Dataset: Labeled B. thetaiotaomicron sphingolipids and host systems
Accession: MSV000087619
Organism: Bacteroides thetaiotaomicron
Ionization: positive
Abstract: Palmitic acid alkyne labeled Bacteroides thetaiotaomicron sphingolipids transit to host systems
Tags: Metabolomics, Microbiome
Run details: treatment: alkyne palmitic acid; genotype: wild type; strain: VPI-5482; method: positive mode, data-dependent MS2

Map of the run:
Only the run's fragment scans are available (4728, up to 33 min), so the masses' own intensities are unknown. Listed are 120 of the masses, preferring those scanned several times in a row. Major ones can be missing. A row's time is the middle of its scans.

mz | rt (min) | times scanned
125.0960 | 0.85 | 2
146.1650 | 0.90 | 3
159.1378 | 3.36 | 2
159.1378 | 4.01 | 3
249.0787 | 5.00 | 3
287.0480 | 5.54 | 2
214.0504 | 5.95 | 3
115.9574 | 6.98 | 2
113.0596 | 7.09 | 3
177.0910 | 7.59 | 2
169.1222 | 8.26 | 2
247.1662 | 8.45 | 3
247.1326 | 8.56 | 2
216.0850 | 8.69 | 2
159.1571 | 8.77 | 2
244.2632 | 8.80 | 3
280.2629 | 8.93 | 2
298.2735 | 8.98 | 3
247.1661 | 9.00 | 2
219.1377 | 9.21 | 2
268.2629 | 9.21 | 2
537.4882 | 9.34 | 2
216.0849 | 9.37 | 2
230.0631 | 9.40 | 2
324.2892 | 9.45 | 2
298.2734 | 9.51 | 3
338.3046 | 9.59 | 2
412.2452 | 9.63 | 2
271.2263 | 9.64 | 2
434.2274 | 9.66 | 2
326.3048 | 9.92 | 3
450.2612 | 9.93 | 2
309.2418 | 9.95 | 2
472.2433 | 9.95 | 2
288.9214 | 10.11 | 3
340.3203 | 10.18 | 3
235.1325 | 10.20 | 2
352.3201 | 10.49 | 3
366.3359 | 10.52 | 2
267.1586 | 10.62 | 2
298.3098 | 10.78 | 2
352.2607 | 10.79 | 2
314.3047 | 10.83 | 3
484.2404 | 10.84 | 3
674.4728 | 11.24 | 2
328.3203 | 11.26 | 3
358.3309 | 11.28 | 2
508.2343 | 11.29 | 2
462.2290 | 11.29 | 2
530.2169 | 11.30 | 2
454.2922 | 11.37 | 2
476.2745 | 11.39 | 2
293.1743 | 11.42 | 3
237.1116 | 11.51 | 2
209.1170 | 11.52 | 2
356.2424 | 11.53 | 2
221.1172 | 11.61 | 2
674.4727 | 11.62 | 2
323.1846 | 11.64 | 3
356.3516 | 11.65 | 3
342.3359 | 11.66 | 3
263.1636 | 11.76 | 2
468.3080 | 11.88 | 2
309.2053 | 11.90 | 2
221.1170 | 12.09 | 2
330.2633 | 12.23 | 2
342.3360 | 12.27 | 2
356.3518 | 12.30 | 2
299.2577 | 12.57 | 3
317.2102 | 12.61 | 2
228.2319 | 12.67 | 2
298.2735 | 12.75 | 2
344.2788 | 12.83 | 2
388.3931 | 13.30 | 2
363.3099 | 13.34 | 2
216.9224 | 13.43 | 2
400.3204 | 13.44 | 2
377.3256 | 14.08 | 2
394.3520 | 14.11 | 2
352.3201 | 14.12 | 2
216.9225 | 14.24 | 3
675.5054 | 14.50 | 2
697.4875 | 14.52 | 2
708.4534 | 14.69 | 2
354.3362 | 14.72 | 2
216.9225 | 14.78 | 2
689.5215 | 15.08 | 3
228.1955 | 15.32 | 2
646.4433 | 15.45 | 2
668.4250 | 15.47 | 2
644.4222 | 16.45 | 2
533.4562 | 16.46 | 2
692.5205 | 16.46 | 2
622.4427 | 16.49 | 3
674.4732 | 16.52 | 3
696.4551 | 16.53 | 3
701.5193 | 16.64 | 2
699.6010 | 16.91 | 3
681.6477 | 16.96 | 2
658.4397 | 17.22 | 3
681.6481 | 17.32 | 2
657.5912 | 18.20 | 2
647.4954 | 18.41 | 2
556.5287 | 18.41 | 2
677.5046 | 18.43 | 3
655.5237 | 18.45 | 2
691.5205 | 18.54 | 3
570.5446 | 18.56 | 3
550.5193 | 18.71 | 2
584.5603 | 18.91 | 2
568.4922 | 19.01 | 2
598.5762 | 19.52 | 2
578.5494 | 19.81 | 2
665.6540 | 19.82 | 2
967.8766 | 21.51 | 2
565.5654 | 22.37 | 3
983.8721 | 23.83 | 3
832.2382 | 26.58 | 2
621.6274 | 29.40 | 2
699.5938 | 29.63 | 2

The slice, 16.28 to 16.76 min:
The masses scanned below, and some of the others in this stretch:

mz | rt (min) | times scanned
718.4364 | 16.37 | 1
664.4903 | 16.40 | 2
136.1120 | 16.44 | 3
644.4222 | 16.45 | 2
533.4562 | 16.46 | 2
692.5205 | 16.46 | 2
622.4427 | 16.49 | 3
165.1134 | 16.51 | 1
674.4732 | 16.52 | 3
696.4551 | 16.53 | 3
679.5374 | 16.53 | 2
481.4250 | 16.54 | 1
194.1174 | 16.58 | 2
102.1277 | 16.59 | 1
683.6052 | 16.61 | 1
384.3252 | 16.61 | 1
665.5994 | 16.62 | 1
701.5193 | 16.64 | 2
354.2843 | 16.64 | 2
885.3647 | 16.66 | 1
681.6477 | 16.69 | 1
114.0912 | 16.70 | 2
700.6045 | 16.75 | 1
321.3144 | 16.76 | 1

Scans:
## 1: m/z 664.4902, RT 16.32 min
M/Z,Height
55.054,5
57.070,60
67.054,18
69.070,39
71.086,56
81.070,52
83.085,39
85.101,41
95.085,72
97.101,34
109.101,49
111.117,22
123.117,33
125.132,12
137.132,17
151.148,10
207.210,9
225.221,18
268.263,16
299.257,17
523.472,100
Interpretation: Fragments are those of a phosphatidylethanolamine. Mass fits PE 30:0, C35H70NO8P, as [M+H]+.

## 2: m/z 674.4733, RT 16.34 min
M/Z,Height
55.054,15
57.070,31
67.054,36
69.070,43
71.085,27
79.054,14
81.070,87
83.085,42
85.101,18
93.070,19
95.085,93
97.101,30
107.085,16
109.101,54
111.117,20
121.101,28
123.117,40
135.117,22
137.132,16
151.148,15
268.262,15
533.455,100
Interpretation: Assigned ions: 533.455 C34H61O4+, 109.101 C8H13+, 95.085 C7H11+, 81.070 C6H9+. Fragments are those of a phosphatidylethanolamine. Mass fits PE 31:2, C36H68NO8P, as [M+H]+. Only the total of carbons and double bonds is known.

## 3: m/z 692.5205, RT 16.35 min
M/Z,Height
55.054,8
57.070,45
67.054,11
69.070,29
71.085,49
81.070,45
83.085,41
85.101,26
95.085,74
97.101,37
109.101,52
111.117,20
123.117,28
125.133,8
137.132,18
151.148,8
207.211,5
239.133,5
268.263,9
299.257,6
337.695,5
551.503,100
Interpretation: Assigned product ions: 551.503 C35H67O4+, 109.101 C8H13+, 95.085 C7H11+. Level 3: PE 32:0 | C37H74NO8P | [M+H]+.

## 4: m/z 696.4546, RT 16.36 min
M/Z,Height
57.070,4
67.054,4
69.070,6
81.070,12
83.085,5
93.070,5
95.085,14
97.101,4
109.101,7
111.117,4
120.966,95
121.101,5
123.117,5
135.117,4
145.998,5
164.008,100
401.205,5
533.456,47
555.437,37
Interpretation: Comes out with scan 2, and together they fit one molecule, C36H68NO8P, as [M+H]+ there and [M+Na]+ here. That would make the ion C36H68NNaO8P+.

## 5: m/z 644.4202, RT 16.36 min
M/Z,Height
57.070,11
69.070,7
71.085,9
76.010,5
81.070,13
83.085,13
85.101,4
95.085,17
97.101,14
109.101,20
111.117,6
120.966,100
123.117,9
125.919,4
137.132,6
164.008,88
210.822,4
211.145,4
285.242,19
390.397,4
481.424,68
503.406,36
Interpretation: Small ions: 109.101 C8H13+, 97.101 C7H13+, 95.085 C7H11+, 83.085 C6H11+, 81.070 C6H9+.

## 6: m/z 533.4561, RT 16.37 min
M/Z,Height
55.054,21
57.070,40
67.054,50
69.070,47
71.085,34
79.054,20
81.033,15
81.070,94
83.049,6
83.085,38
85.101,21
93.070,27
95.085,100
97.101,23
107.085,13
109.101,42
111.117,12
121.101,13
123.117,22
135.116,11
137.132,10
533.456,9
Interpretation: Assigned product ions: 109.101 C8H13+, 95.085 C7H11+, 81.070 C6H9+, 69.070 C5H9+, 67.054 C5H7+, 57.070 C4H9+. Best ion formula, uncertain: C34H61O4+. (p = 0.77)

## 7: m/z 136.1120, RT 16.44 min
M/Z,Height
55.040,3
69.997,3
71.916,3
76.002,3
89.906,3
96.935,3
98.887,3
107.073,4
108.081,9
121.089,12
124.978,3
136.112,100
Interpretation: Ion formula C9H14N+; adduct and structure open. (p = 1.00)

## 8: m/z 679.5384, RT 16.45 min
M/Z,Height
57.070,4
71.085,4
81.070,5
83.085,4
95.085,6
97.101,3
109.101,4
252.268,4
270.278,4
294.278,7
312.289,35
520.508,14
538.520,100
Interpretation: Likely formula C36H75N2O7P ([M+H]+, ion C36H76N2O7P+). (p = 0.95) Likely class: Organic phosphoric acids and derivatives.

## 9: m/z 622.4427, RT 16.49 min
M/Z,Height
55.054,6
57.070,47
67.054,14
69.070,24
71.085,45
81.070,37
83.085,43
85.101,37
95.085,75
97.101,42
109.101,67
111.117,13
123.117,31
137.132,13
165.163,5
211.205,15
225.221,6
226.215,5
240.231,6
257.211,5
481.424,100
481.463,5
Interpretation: Fragment formulas: 481.424 C30H57O4+, 109.101 C8H13+, 95.085 C7H11+. phosphatidylethanolamine; PE 27:0; C32H64NO8P; [M+H]+.

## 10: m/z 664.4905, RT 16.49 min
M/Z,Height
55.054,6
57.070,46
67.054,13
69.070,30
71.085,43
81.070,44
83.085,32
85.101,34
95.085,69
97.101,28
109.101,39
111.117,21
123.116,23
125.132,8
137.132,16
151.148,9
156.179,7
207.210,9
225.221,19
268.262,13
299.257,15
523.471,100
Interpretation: Peaks explained: 523.471 C33H63O4+, 95.085 C7H11+. [M+H]+ of PE 30:0, C35H70NO8P (rule-based lipid annotation). Only the total of carbons and double bonds is known.

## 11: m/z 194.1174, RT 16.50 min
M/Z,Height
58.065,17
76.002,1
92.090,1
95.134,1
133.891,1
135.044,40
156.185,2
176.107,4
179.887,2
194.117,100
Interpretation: Assigned product ions: 135.044 C8H7O2+, 58.065 C3H8N+. Likely formula C11H15NO2 ([M+H]+, ion C11H16NO2+). (p = 0.96).
Possible structures for C11H15NO2 [M+H]+ (probability): 0.12 1,3-Benzodioxolylbutanamine, CCC(N)Cc1ccc2c(c1)OCO2; 0.88 not listed

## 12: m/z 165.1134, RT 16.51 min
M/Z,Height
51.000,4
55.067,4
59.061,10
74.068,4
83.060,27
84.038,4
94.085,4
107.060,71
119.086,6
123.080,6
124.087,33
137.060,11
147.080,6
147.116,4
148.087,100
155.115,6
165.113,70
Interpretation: Assigned ions: 148.087 C8H10N3+, 124.087 C6H10N3+, 107.060 C6H7N2+, 83.060 C4H7N2+, 59.061 C2H7N2+. Ion formula C8H13N4+; adduct and structure open. (p = 1.00)

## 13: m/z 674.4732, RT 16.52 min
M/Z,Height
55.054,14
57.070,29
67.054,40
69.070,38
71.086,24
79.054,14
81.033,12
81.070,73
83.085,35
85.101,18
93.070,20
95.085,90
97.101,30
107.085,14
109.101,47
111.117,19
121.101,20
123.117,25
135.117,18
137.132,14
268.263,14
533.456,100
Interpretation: Assigned product ions: 533.456 C34H61O4+, 95.085 C7H11+. Level 3: PE 31:2 | C36H68NO8P | [M+H]+. Sum composition; the individual chains are not resolved.

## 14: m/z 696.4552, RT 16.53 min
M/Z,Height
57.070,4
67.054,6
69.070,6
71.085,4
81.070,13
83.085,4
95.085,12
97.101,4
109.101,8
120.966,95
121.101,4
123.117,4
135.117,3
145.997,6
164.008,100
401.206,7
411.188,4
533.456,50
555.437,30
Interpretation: Appears at about the same time as scan 2, and together they fit one molecule, C36H68NO8P, as [M+H]+ there and [M+Na]+ here. The ion is then C36H68NNaO8P+.

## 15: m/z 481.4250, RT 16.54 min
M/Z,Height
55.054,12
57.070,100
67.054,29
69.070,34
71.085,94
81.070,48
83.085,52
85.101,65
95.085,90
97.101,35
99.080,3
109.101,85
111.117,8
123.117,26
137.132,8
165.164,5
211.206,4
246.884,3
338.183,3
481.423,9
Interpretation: Assigned product ions: 95.085 C7H11+, 71.085 C5H11+, 57.070 C4H9+. Ion formula C30H57O4+; adduct and structure open. (p = 1.00)

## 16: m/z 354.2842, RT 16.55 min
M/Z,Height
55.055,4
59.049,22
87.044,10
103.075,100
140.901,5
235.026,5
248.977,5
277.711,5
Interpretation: Assigned ions: 103.075 C5H11O2+, 59.049 C3H7O+. Likely formula C17H36O6 ([M+NH4]+, ion C17H40NO6+). (p = 0.92).
Possible structures for C17H36O6 [M+NH4]+ (probability): 0.24 CCCCOCCOCCOCOCCOCCOCCCC; 0.76 not listed

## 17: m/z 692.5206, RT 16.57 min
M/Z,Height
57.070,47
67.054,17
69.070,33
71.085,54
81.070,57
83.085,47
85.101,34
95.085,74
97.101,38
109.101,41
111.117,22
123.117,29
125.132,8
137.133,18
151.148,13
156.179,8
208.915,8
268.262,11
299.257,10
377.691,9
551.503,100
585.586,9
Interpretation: Fragments: 551.503 C35H67O4+, 95.085 C7H11+. Fragments are those of a phosphatidylethanolamine. Mass fits PE 32:0, C37H74NO8P, as [M+H]+. Sum composition; the individual chains are not resolved.

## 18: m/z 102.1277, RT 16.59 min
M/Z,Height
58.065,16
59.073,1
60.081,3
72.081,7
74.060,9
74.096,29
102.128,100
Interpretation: Assigned product ions: 74.096 C4H12N+, 72.081 C4H10N+, 60.081 C3H10N+, 58.065 C3H8N+. Likely formula C6H15N ([M+H]+, ion C6H16N+). (p = 0.90).
Possible structures for C6H15N [M+H]+ (probability): 0.44 Triethylamine, CCN(CC)CC; 0.56 not listed

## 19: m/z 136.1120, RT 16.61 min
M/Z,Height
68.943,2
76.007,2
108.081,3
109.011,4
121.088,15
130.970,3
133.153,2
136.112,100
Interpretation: Ion formula C9H14N+; adduct and structure open. (p = 1.00)

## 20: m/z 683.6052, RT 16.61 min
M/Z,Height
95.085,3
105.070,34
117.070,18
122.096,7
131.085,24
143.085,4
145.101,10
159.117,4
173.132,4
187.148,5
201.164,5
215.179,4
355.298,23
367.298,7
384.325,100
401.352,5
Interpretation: Small ions: 145.101 C11H13+, 131.085 C10H11+, 122.096 C8H12N+, 117.070 C9H9+, 105.070 C8H9+.

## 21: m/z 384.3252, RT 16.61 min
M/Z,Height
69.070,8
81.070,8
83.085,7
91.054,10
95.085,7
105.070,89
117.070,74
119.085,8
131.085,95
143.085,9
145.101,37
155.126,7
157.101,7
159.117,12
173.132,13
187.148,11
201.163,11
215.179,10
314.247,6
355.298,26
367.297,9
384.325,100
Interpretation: Ion formula C26H42NO+; adduct and structure open. (p = 0.99)

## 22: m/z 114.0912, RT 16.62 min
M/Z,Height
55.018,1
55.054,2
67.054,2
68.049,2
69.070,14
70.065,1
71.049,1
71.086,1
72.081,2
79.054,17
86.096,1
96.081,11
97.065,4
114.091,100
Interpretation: Assigned product ions: 97.065 C6H9O+, 96.081 C6H10N+, 79.054 C6H7+, 69.070 C5H9+. Ion formula C6H12NO+; adduct and structure open. (p = 1.00)

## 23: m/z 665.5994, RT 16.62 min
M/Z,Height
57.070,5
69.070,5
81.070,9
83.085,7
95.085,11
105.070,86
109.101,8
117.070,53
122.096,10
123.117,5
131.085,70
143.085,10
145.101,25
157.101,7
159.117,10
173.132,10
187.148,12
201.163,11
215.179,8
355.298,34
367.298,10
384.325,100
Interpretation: Fragment formulas: 384.325 C26H42NO+, 131.085 C10H11+, 117.070 C9H9+, 105.070 C8H9+. Best ion formula, uncertain: C44H77N2O2+. (p = 0.53).
Possible structures for C44H76N2O2 [M+H]+ (probability): 0.16 CCCCCCCCC=CCCCCCCCC(=O)NCc1cccc(CNC(=O)CCCCCCCC=CCCCCCCCC)c1; 0.05 CCCCCCCCC=CCCCCCCCC(=O)NCc1ccc(CNC(=O)CCCCCCCC=CCCCCCCCC)cc1; 0.79 not listed

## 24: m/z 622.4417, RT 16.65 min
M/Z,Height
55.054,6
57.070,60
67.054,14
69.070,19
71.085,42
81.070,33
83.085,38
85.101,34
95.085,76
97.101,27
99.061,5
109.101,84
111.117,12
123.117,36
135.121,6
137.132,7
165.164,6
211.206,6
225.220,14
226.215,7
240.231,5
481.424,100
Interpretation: Assigned ions: 481.424 C30H57O4+, 109.101 C8H13+, 95.085 C7H11+. Fragments are those of a phosphatidylethanolamine. Mass fits PE 27:0, C32H64NO8P, as [M+H]+. Only the total of carbons and double bonds is known.

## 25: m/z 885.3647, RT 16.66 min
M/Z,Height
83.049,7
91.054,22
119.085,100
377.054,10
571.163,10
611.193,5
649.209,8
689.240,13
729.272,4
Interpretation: Assigned ions: 377.054 C14H19O8P2+, 119.085 C9H11+, 91.054 C7H7+. Tentatively CC(C)(c1ccccc1)c1ccc(OP2(=O)OCC3(CO2)COP(=O)(Oc2ccc(C(C)(C)c4ccccc4)cc2C(C)(C)c2ccccc2)OC3)c(C(C)(C)c2ccccc2)c1 (C53H58O8P2, [M+H]+). (p = 0.58).
Possible structures for C53H58O8P2 [M+H]+ (probability): 0.58 CC(C)(c1ccccc1)c1ccc(OP2(=O)OCC3(CO2)COP(=O)(Oc2ccc(C(C)(C)c4ccccc4)cc2C(C)(C)c2ccccc2)OC3)c(C(C)(C)c2ccccc2)c1; 0.42 not listed

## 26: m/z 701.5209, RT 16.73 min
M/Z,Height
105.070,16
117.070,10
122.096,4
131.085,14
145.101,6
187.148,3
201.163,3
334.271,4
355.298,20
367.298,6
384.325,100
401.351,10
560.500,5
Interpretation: Probably PE-Cer 34:0;O3, C36H75N2O7P, as [M+Na]+. This ion alone may not settle the call. (p = 0.86)

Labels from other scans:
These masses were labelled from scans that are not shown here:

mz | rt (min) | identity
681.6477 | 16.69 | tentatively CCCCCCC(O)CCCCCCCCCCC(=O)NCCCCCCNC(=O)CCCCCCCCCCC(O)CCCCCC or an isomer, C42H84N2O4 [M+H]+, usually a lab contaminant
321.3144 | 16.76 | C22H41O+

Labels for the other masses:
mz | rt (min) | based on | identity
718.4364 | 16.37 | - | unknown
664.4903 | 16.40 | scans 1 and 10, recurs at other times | PE 30:0, C35H70NO8P [M+H]+ (perhaps background, or a peak's tail)
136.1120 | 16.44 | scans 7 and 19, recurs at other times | C9H14N+ (perhaps background, or a peak's tail)
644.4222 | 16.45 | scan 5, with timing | probably [M+Na]+ of the molecule that gives 622.4427 (PE 27:0)
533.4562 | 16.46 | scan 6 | tentatively C34H61O4+
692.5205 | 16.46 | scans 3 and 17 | PE 32:0, C37H74NO8P [M+H]+
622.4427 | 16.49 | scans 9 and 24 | PE 27:0, C32H64NO8P [M+H]+
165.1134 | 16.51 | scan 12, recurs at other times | C8H13N4+ (perhaps background, or a peak's tail)
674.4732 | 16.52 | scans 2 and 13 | PE 31:2, C36H68NO8P [M+H]+
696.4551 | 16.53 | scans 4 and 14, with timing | probably [M+Na]+ of the molecule that gives 674.4732 (PE 31:2)
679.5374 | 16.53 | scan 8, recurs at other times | probably C36H75N2O7P [M+H]+ (perhaps background, or a peak's tail)
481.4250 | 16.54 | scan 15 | C30H57O4+
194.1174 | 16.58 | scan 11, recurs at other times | probably C11H15NO2 [M+H]+ (perhaps background, or a peak's tail)
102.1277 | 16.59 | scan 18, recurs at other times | probably C6H15N [M+H]+ (perhaps background, or a peak's tail)
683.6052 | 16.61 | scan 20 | unknown
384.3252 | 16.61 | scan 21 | C26H42NO+
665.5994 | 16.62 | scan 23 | tentatively C44H77N2O2+
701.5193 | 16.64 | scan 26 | likely PE-Cer 34:0;O3, C36H75N2O7P [M+Na]+
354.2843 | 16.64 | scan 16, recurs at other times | probably C17H36O6 [M+NH4]+ (perhaps background, or a peak's tail)
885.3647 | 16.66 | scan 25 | tentatively CC(C)(c1ccccc1)c1ccc(OP2(=O)OCC3(CO2)COP(=O)(Oc2ccc(C(C)(C)c4ccccc4)cc2C(C)(C)c2ccccc2)OC3)c(C(C)(C)c2ccccc2)c1, C53H58O8P2 [M+H]+, usually a lab contaminant
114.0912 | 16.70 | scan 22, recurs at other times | C6H12NO+ (perhaps background, or a peak's tail)
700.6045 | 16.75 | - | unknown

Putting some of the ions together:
- At 16.49 min, 2 masses probably come from one molecule, PE 27:0 (C32H64NO8P): 622.4427 [M+H]+ and 644.4222 [M+Na]+.
- At 16.52 min, 2 masses probably come from one molecule, PE 31:2 (C36H68NO8P): 674.4732 [M+H]+ and 696.4551 [M+Na]+.